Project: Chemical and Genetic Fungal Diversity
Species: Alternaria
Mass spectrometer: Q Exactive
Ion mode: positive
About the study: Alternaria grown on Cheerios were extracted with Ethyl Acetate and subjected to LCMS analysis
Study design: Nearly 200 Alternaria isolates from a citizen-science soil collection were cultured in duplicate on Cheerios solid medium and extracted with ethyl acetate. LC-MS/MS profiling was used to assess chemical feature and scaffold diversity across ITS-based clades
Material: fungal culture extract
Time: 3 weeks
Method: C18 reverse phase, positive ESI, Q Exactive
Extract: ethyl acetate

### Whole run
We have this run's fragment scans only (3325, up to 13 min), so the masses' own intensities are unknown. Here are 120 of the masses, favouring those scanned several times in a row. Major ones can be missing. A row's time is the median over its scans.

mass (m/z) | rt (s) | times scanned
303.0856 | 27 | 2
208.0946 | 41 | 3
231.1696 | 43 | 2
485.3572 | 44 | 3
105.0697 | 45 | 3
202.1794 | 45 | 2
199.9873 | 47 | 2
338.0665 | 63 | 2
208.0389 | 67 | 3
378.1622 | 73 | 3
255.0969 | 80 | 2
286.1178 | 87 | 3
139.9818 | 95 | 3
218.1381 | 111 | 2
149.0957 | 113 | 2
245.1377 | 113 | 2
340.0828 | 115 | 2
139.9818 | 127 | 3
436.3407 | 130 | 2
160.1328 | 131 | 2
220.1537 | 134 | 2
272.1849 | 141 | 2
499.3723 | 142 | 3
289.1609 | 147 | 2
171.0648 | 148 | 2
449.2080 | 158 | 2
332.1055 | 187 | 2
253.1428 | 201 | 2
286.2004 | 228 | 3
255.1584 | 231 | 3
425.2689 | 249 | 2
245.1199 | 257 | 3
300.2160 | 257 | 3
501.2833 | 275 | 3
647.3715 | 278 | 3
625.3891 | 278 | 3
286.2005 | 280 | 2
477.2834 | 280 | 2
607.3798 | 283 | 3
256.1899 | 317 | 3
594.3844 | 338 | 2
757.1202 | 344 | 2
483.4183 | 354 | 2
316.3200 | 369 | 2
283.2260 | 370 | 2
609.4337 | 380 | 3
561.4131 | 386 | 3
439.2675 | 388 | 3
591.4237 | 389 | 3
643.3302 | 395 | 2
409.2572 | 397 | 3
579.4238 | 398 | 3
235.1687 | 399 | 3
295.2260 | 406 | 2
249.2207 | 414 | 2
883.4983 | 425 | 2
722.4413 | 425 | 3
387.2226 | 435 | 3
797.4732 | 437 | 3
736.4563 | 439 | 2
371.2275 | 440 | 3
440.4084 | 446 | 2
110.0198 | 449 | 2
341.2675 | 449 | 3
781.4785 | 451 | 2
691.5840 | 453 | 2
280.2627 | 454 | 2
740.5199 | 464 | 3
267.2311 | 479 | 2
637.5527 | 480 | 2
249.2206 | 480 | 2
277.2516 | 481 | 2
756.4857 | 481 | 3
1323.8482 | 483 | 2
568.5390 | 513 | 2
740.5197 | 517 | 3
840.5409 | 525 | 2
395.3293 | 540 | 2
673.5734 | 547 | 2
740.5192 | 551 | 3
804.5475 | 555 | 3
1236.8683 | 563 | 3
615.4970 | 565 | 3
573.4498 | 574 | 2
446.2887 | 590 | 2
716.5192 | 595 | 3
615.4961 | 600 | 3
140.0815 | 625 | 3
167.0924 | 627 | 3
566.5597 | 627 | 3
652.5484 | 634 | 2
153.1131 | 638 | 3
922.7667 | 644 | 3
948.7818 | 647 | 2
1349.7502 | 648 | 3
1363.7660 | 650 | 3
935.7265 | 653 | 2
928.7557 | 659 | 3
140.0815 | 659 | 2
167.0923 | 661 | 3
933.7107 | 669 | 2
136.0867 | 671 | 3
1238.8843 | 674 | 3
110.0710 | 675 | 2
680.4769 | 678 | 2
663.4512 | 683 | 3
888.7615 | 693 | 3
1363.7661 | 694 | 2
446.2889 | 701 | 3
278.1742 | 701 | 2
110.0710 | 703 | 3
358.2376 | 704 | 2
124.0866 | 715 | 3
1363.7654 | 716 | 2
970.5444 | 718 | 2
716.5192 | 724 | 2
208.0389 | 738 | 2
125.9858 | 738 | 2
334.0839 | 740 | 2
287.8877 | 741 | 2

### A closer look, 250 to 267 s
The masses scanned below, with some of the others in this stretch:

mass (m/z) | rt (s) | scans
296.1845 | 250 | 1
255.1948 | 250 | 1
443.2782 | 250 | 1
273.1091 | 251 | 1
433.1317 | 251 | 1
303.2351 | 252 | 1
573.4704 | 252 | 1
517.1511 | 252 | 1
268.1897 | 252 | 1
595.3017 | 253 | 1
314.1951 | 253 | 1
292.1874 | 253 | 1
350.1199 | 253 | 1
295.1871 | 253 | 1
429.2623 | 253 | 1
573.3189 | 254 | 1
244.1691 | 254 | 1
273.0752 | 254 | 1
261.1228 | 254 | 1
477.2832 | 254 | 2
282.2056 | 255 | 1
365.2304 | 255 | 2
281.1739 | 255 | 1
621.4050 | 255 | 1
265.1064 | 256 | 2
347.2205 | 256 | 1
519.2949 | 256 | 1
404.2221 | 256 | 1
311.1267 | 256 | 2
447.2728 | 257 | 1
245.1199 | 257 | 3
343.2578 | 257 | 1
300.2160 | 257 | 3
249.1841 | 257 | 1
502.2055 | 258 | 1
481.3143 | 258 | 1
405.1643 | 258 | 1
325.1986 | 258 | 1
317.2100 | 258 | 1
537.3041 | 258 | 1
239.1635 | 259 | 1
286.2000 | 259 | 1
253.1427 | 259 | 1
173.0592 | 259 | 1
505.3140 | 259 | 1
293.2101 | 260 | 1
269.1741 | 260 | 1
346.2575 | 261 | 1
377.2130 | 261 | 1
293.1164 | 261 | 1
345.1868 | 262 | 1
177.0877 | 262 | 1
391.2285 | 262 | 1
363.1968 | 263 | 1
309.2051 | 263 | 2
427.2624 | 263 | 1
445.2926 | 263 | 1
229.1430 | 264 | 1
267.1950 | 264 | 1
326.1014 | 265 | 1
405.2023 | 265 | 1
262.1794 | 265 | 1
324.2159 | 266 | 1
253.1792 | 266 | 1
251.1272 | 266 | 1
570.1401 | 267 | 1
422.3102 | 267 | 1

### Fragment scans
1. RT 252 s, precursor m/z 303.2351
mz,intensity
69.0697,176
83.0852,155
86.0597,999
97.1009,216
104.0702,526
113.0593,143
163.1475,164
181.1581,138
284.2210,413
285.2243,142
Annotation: By mass alone: 97.1009 C7H13+, 86.0597 C4H8NO+, 83.0852 C6H11+, 69.0697 C5H9+.

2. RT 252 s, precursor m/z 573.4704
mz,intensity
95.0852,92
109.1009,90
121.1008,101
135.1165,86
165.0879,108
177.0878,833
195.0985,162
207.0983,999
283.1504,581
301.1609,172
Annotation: By mass alone: 135.1165 C10H15+, 109.1009 C8H13+, 95.0852 C7H11+.

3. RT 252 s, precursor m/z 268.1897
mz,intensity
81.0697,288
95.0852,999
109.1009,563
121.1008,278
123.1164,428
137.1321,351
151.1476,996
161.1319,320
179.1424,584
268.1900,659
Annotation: Ion formula C15H26NO3+; adduct and structure open. Estimated probability 0.99.
Annotated peaks:
- 81.0697 C6H9+
- 95.0852 C7H11+
- 109.1009 C8H13+
- 123.1164 C9H15+
- 137.1321 C10H17+
- 151.1476 C11H19+
- 161.1319 C12H17+
- 179.1424 C12H19O+ (loss of C3H7NO2)
- 268.1900 C15H26NO3+ (precursor)

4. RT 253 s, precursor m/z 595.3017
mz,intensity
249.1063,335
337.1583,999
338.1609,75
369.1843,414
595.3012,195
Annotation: Best ion formula, uncertain: C36H44NaO6+. Another ion of the same compound would help confirm this. Estimated probability 0.51.
Annotated peaks:
- 337.1583 C25H21O+
- 369.1843 C26H25O2+
- 595.3012 C36H44NaO6+ (precursor)

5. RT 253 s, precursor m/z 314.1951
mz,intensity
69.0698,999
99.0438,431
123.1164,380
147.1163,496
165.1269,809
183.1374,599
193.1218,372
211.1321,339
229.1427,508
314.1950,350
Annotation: Best ion formula, uncertain: C16H28NO5+. A better scan would help confirm this. Estimated probability 0.79.
Annotated peaks:
- 69.0698 C5H9+
- 99.0438 C5H7O2+
- 123.1164 C9H15+
- 147.1163 C11H15+
- 165.1269 C11H17O+
- 183.1374 C11H19O2+
- 193.1218 C12H17O2+
- 211.1321 C12H19O3+
- 229.1427 C12H21O4+ (loss of C4H7NO)
- 314.1950 C16H28NO5+ (precursor)

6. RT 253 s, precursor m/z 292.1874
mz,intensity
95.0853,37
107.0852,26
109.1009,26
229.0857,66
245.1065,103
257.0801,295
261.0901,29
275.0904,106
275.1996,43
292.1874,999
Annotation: Ion formula C15H27NNaO3+; adduct and structure open. Another ion of the same compound would help confirm this.

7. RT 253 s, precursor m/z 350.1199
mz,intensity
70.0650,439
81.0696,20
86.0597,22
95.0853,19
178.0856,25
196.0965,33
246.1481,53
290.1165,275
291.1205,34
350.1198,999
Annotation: Best ion formula, uncertain: C15H21NNaO7+. Another ion of the same compound would help confirm this. Estimated probability 0.72.
Annotated peaks:
- 70.0650 C4H8N+
- 81.0696 C6H9+
- 86.0597 C4H8NO+
- 95.0853 C7H11+
- 178.0856 C10H12NO2+
- 196.0965 C10H14NO3+
- 350.1198 C15H21NNaO7+ (precursor)

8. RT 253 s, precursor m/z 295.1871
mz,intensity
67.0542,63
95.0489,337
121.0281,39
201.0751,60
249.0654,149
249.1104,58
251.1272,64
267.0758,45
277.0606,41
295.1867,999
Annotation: Ion formula C15H28NaO4+; adduct and structure open. Another ion of the same compound would help confirm this.

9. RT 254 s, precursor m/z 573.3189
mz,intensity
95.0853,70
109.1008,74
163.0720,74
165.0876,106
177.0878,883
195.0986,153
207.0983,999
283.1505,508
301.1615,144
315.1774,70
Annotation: By mass alone: 109.1008 C8H13+, 95.0853 C7H11+.

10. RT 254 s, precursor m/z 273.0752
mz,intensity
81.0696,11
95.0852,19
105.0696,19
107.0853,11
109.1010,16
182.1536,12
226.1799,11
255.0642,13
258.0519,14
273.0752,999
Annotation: Ion C15H13O5+, likely [M+H]+ of C15H12O5; structure open.

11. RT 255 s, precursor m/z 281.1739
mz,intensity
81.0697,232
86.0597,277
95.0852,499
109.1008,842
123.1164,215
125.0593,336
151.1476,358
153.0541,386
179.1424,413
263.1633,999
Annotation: Ion C16H25O4+, likely [M+H]+ of C16H24O4; structure open. Estimated probability 0.84.
Chance of each structure for C16H24O4 [M+H]+:
- CC1C(=O)OC2(C)C1(O)C(=O)CC1CCCC(C)C12C, p=6%
- CCC1=C(C=O)C(=O)C(C)(C=C(C)C(O)C(C)CC)O1, p=6%
- not listed, p=88%
Annotated peaks:
- 81.0697 C6H9+
- 95.0852 C7H11+
- 109.1008 C8H13+
- 123.1164 C9H15+
- 125.0593 C7H9O2+
- 151.1476 C11H19+
- 153.0541 C8H9O3+
- 179.1424 C12H19O+
- 263.1633 C16H23O3+ (loss of H2O)

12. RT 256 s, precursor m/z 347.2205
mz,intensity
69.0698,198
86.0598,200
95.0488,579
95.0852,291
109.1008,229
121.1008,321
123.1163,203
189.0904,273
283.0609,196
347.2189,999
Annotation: Ion formula C21H31O4+; adduct and structure open. Estimated probability 1.00.
Chance of each structure for C21H32O5 [M+H-H2O]+:
- Pteridic acid A, CCC1C=CC2(OC1C)OC(C(C)C=CC=CC(=O)O)C(C)C(O)C2C, p=15%
- not listed, p=85%
Annotated peaks:
- 69.0698 C5H9+
- 95.0488 C6H7O+
- 95.0852 C7H11+
- 109.1008 C8H13+
- 123.1163 C9H15+
- 189.0904 C12H13O2+
- 347.2189 C21H31O4+ (precursor)

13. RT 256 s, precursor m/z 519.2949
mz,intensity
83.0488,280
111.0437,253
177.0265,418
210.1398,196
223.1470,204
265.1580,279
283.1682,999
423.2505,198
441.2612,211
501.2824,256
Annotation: Best ion formula, uncertain: C29H43O8+. A better scan would help confirm this. Estimated probability 0.76.
Annotated peaks:
- 83.0488 C5H7O+
- 111.0437 C6H7O2+
- 210.1398 C16H18+•
- 223.1470 C17H19+
- 265.1580 C19H21O+
- 283.1682 C19H23O2+
- 423.2505 C27H35O4+
- 441.2612 C27H37O5+ (loss of C2H6O3)
- 501.2824 C29H41O7+ (loss of H2O)

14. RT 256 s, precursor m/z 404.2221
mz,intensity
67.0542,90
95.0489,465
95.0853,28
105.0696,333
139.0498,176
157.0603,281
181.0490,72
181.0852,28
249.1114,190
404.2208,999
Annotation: By mass alone: 157.0603 C6H9N2O3+, 139.0498 C6H7N2O2+, 105.0696 C8H9+, 95.0853 C7H11+, 95.0489 C6H7O+, 67.0542 C5H7+.

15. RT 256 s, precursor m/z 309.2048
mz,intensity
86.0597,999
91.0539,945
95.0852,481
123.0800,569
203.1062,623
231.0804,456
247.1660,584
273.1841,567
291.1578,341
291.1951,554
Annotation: Best ion formula, uncertain: C18H29O4+. Estimated probability 0.84.
Chance of each structure for C18H28O4 [M+H]+:
- 9-L1-PhytoP (LMFA02030005), CCC1=C(C=CC(O)CCCCCCCC(=O)O)CCC1=O, p=6%
- 9-B1-PhytoP, CCC1=C(C=CC(O)CCCCCCCC(=O)O)C(=O)CC1, p=5%
- not listed, p=89%
Annotated peaks:
- 91.0539 C7H7+
- 95.0852 C7H11+
- 123.0800 C8H11O+
- 273.1841 C18H25O2+ (loss of 2 H2O)
- 291.1951 C18H27O3+ (loss of H2O)

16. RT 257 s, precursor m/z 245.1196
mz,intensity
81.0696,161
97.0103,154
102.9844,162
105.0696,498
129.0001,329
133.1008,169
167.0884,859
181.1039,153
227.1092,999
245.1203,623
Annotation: Mass differences fit H2O to 227.1092, CH2O2 + H2O to 181.1039. Ranked ion formulas (unconfirmed): C12H21O3S+ 0.85. Assuming C12H21O3S+: fragments: 227.1092 C12H19O2S+, 181.1039 C11H17S+, 167.0884 C10H15S+, 133.1008 C10H13+, 129.0001 C5H5O2S+, 105.0696 C8H9+, 102.9844 C3H3O2S+, 97.0103 C5H5S+, 81.0696 C6H9+.

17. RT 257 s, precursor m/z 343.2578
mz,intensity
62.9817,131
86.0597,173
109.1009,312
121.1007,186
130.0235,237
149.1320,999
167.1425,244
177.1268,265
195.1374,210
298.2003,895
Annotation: Best ion formula, uncertain: C18H35N2O4+. Estimated probability 0.63.
Annotated peaks:
- 86.0597 C4H8NO+
- 109.1009 C8H13+
- 149.1320 C11H17+
- 167.1425 C11H19O+
- 177.1268 C12H17O+
- 195.1374 C12H19O2+
- 298.2003 C16H28NO4+ (loss of C2H7N)

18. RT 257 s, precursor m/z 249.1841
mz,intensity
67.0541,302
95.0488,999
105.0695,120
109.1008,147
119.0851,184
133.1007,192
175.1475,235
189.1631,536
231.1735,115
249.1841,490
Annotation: Ion formula C16H25O2+; adduct and structure open. Estimated probability 1.00.
Annotated peaks:
- 67.0541 C5H7+
- 95.0488 C6H7O+
- 105.0695 C8H9+
- 109.1008 C8H13+
- 119.0851 C9H11+
- 133.1007 C10H13+
- 175.1475 C13H19+ (loss of C3H6O2)
- 189.1631 C14H21+ (loss of C2H4O2)
- 231.1735 C16H23O+ (loss of H2O)
- 249.1841 C16H25O2+ (precursor)

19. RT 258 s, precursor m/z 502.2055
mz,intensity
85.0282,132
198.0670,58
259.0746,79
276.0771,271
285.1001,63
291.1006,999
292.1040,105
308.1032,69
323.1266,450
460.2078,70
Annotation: Best ion formula, uncertain: C26H32NO9+. Estimated probability 0.87.
Annotated peaks:
- 85.0282 C4H5O2+
- 259.0746 C18H11O2+
- 276.0771 C18H12O3+•
- 291.1006 C19H15O3+
- 323.1266 C20H19O4+

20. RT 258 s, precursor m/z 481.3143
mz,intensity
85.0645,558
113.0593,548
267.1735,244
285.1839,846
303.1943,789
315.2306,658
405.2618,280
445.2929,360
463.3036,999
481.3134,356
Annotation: Ion formula C27H45O7+; adduct and structure open. Estimated probability 1.00.
Annotated peaks:
- 85.0645 C5H9O+
- 113.0593 C6H9O2+
- 303.1943 C19H27O3+
- 315.2306 C21H31O2+
- 405.2618 C24H37O5+ (loss of C3H8O2)
- 445.2929 C27H41O5+ (loss of 2 H2O)
- 463.3036 C27H43O6+ (loss of H2O)
- 481.3134 C27H45O7+ (precursor)

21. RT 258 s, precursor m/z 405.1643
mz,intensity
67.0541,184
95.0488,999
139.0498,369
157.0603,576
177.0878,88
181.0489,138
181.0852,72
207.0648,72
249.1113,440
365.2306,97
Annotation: Best ion formula, uncertain: C20H25N2O7+. Estimated probability 0.60.
Annotated peaks:
- 67.0541 C5H7+
- 95.0488 C6H7O+
- 139.0498 C6H7N2O2+
- 157.0603 C6H9N2O3+
- 181.0489 C9H9O4+
- 181.0852 C10H13O3+
- 207.0648 C11H11O4+
- 249.1113 C14H17O4+

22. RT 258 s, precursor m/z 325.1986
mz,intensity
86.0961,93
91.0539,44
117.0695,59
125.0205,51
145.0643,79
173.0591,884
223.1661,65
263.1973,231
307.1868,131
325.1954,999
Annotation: By mass alone: 117.0695 C9H9+, 86.0961 C5H12N+.

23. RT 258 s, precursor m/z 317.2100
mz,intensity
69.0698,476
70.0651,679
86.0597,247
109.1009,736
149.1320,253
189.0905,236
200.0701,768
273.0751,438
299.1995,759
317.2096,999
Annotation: Mass differences fit H2O to 299.1995. By mass alone: 149.1320 C11H17+, 109.1009 C8H13+, 86.0597 C4H8NO+, 70.0651 C4H8N+, 69.0698 C5H9+. Possible markers: 70.0651 (proline immonium).

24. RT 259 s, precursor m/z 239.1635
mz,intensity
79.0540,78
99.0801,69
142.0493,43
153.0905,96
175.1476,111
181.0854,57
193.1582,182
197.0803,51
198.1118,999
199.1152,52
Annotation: Best ion formula, uncertain: C14H23O3+. Some main peaks are unassigned, so the spectrum may be mixed.

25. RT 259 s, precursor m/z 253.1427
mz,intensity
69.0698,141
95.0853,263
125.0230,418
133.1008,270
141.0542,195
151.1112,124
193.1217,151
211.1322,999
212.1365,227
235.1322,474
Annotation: Ion C14H21O4+, likely [M+H]+ of C14H20O4; structure open. Estimated probability 0.84.
Annotated peaks:
- 69.0698 C5H9+
- 95.0853 C7H11+
- 125.0230 C6H5O3+
- 133.1008 C10H13+
- 141.0542 C7H9O3+
- 151.1112 C10H15O+
- 193.1217 C12H17O2+ (loss of C2H4O2)
- 211.1322 C12H19O3+ (loss of C2H2O)
- 235.1322 C14H19O3+ (loss of H2O)

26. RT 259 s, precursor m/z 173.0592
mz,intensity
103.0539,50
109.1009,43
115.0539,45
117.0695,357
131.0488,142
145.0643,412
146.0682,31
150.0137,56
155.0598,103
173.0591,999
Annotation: Ion formula C11H9O2+; adduct and structure open. Estimated probability 1.00.
Annotated peaks:
- 103.0539 C8H7+ (loss of C3H2O2)
- 115.0539 C9H7+ (loss of C2H2O2)
- 117.0695 C9H9+ (loss of C2O2)
- 131.0488 C9H7O+ (loss of C2H2O)
- 145.0643 C10H9O+ (loss of CO)
- 173.0591 C11H9O2+ (precursor)

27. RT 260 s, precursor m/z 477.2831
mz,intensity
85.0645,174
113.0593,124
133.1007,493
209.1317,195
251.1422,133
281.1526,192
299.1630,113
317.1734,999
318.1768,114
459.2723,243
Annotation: Ion formula C27H41O7+; adduct and structure open. Estimated probability 0.95.
Annotated peaks:
- 85.0645 C5H9O+
- 113.0593 C6H9O2+
- 133.1007 C10H13+
- 209.1317 C16H17+
- 251.1422 C18H19O+
- 299.1630 C19H23O3+
- 317.1734 C19H25O4+
- 459.2723 C27H39O6+ (loss of H2O)

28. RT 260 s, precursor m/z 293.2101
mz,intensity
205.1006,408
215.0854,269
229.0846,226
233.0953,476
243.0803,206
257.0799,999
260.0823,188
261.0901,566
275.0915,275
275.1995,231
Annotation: Best ion formula, uncertain: C18H29O3+. Some main peaks are unassigned, so the spectrum may be mixed.

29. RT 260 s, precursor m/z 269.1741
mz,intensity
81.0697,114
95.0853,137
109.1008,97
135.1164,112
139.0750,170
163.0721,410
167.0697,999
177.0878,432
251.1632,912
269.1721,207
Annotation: Ion C15H25O4+, likely [M+H]+ of C15H24O4; structure open. Estimated probability 0.96.
Annotated peaks:
- 81.0697 C6H9+
- 95.0853 C7H11+
- 109.1008 C8H13+
- 135.1164 C10H15+
- 139.0750 C8H11O2+
- 167.0697 C9H11O3+
- 251.1632 C15H23O3+ (loss of H2O)
- 269.1721 C15H25O4+ (precursor)

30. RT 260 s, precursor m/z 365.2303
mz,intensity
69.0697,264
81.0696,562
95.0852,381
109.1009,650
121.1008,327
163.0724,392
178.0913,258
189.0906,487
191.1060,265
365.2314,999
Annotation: Ion C21H33O5+, likely [M+H]+ of C21H32O5; structure open. Estimated probability 0.78.
Annotated peaks:
- 69.0697 C5H9+
- 81.0696 C6H9+
- 95.0852 C7H11+
- 109.1009 C8H13+
- 189.0906 C12H13O2+
- 191.1060 C12H15O2+
- 365.2314 C21H33O5+ (precursor)

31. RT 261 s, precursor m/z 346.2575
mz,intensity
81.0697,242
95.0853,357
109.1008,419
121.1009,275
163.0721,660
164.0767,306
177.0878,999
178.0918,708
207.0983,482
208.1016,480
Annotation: Ion formula C18H36NO5+; adduct and structure open. A better scan would help confirm this. Estimated probability 0.96.
Annotated peaks:
- 81.0697 C6H9+
- 95.0853 C7H11+
- 109.1008 C8H13+

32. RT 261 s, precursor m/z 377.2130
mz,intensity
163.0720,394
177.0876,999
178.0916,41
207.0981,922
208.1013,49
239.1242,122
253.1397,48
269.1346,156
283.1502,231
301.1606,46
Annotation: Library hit: c1(N(COC)COC)nc(N(CO)COC)nc(N(COC)COC)n1; C14H28N6O6; [M+H]+.
Annotated peaks:
- 163.0720 C6H7N6+
- 177.0876 C7H9N6+
- 207.0981 C8H11N6O+
- 253.1397 C9H21N2O6+
- 283.1502 C11H19N6O3+
- 301.1606 C11H21N6O4+ (loss of C3H8O2)

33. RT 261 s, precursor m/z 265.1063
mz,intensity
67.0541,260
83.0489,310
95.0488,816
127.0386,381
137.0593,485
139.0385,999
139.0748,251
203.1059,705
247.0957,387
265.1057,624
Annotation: Ion formula C14H17O5+; adduct and structure open. Estimated probability 1.00.
Annotated peaks:
- 67.0541 C5H7+
- 83.0489 C5H7O+
- 95.0488 C6H7O+
- 127.0386 C6H7O3+
- 137.0593 C8H9O2+
- 139.0385 C7H7O3+
- 139.0748 C8H11O2+
- 203.1059 C13H15O2+ (loss of CH2O3)
- 247.0957 C14H15O4+ (loss of H2O)
- 265.1057 C14H17O5+ (precursor)

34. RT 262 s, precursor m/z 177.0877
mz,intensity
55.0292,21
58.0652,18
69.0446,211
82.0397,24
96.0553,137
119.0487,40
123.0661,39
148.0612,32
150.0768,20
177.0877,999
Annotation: Best ion formula, uncertain: C7H9N6+. Estimated probability 0.81.
Annotated peaks:
- 55.0292 C2H3N2+
- 69.0446 C3H5N2+
- 82.0397 C3H4N3+ (loss of C4H5N3)
- 96.0553 C4H6N3+ (loss of C3H3N3)
- 123.0661 C5H7N4+ (loss of C2H2N2)
- 148.0612 C6H6N5+ (loss of CH3N)
- 150.0768 C6H8N5+ (loss of HCN)
- 177.0877 C7H9N6+ (precursor)

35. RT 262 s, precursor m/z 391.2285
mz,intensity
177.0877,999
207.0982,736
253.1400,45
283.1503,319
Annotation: [M+H]+ of Hexa(methoxymethyl)melamine (C15H30N6O6); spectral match. COCN(COC)c1nc(N(COC)COC)nc(N(COC)COC)n1.
Annotated peaks:
- 177.0877 C7H9N6+
- 207.0982 C8H11N6O+

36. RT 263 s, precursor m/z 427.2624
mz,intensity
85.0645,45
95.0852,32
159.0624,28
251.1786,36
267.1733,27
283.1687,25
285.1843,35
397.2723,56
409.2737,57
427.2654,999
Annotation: By mass alone: 95.0852 C7H11+, 85.0645 C5H9O+.

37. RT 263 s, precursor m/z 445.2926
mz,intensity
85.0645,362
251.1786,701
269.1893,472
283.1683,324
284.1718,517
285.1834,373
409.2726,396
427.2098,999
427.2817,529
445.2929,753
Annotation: Ion C27H41O5+, likely [M+H]+ of C27H40O5; structure open. Estimated probability 0.81. Likely class: Steroids and steroid derivatives. A better scan would help confirm this.
Annotated peaks:
- 85.0645 C5H9O+
- 251.1786 C19H23+
- 269.1893 C19H25O+
- 283.1683 C19H23O2+
- 285.1834 C19H25O2+
- 409.2726 C27H37O3+ (loss of 2 H2O)
- 427.2817 C27H39O4+ (loss of H2O)
- 445.2929 C27H41O5+ (precursor)

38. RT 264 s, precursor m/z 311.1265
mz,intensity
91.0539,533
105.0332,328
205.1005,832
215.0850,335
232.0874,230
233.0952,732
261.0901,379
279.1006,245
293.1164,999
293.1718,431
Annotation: Ion C19H19O4+, likely [M+H]+ of C19H18O4; structure open. Estimated probability 0.96.
Annotated peaks:
- 91.0539 C7H7+
- 105.0332 C7H5O+
- 205.1005 C16H13+
- 215.0850 C17H11+
- 232.0874 C17H12O+•
- 233.0952 C17H13O+ (loss of C2H6O3)
- 261.0901 C18H13O2+
- 279.1006 C18H15O3+ (loss of CH4O)
- 293.1164 C19H17O3+ (loss of H2O)

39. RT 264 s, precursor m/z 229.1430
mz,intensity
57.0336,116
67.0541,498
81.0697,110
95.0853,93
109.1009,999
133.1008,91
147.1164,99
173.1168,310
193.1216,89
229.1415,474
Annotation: Ion formula C12H21O4+; adduct and structure open. Estimated probability 1.00.
Annotated peaks:
- 57.0336 C3H5O+
- 67.0541 C5H7+
- 81.0697 C6H9+
- 95.0853 C7H11+
- 109.1009 C8H13+
- 133.1008 C10H13+
- 147.1164 C11H15+
- 173.1168 C9H17O3+ (loss of C3H4O)
- 193.1216 C12H17O2+ (loss of 2 H2O)
- 229.1415 C12H21O4+ (precursor)

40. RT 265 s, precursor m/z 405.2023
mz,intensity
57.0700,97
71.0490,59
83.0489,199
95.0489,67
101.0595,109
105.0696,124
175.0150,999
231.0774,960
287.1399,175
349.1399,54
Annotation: Best ion formula, uncertain: C24H30NaO4+. Another ion of the same compound would help confirm this. Estimated probability 0.53.
Annotated peaks:
- 57.0700 C4H9+
- 71.0490 C4H7O+
- 83.0489 C5H7O+
- 95.0489 C6H7O+
- 101.0595 C5H9O2+
- 105.0696 C8H9+
- 231.0774 C15H12NaO+
- 287.1399 C19H20NaO+
- 349.1399 C20H22NaO4+ (loss of C4H8)

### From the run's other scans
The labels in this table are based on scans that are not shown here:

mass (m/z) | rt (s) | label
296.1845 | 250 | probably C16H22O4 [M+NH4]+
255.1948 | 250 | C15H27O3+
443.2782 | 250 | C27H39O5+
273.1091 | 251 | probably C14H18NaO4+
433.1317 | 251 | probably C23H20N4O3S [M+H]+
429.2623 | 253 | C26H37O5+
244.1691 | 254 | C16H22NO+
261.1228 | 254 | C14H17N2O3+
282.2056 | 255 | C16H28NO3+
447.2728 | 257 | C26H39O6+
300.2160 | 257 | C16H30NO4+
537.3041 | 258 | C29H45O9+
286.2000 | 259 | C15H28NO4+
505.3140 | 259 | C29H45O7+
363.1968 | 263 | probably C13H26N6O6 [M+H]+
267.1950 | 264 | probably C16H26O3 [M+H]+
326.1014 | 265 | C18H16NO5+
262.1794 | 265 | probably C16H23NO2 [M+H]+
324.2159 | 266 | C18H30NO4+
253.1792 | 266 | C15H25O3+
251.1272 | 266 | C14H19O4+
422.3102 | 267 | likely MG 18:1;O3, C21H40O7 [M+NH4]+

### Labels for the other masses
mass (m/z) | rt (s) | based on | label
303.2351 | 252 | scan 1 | unknown
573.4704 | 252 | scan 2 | unknown
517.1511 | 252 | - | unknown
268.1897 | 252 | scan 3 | C15H26NO3+
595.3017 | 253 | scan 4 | tentatively C36H44NaO6+
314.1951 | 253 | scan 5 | tentatively C16H28NO5+
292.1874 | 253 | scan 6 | probably C15H27NNaO3+
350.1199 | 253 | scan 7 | tentatively C15H21NNaO7+
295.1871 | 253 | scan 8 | probably C15H28NaO4+
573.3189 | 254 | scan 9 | unknown
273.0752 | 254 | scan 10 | probably C15H12O5 [M+H]+
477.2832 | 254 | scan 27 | C27H41O7+
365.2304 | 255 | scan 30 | probably C21H32O5 [M+H]+
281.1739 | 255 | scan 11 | probably C16H24O4 [M+H]+
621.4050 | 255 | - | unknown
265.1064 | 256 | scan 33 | C14H17O5+
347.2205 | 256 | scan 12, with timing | probably [M+H-H2O]+ of the molecule that gives 365.2304 (C21H32O5)
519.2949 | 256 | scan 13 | tentatively C29H43O8+
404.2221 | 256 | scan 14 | unknown
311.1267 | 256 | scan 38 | probably C19H18O4 [M+H]+
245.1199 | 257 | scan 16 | unknown
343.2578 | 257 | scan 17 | tentatively C18H35N2O4+
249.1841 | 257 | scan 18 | C16H25O2+
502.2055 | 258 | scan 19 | tentatively C26H32NO9+
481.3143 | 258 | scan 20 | C27H45O7+
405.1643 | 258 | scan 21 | tentatively C20H25N2O7+
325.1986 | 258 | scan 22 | unknown
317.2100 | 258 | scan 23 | unknown
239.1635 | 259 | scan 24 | tentatively C14H23O3+ (the spectrum may be mixed)
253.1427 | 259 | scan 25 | probably C14H20O4 [M+H]+
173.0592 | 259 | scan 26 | C11H9O2+
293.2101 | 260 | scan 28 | tentatively C18H29O3+ (the spectrum may be mixed)
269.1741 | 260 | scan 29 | probably C15H24O4 [M+H]+
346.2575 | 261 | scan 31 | probably C18H36NO5+
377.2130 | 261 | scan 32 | putatively COCN(CO)c1nc(N(COC)COC)nc(N(COC)COC)n1, C14H28N6O6 [M+H]+, usually a lab contaminant
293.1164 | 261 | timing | probably [M+H-H2O]+ of the molecule that gives 311.1267 (C19H18O4)
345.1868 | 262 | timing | probably [M+H-H2O]+ of the molecule that gives 363.1968 (C13H26N6O6)
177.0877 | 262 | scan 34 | tentatively C7H9N6+
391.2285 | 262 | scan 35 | putatively Hexa(methoxymethyl)melamine, C15H30N6O6 [M+H]+, usually a lab contaminant
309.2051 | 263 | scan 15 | tentatively C18H29O4+
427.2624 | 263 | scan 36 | unknown
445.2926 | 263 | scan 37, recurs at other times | probably C27H40O5 [M+H]+ (perhaps background, or a peak's tail)
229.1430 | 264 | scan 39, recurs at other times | C12H21O4+ (perhaps background, or a peak's tail)
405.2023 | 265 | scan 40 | tentatively C24H30NaO4+
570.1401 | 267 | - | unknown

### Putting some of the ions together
- At 255 s, 2 masses probably come from one molecule, C21H32O5: 365.2304 [M+H]+ and 347.2205 [M+H-H2O]+.
- At 256 s, 2 masses probably come from one molecule, C19H18O4: 311.1267 [M+H]+ and 293.1164 [M+H-H2O]+.
- At 263 s, 2 masses probably come from one molecule, C13H26N6O6: 363.1968 [M+H]+ and 345.1868 [M+H-H2O]+.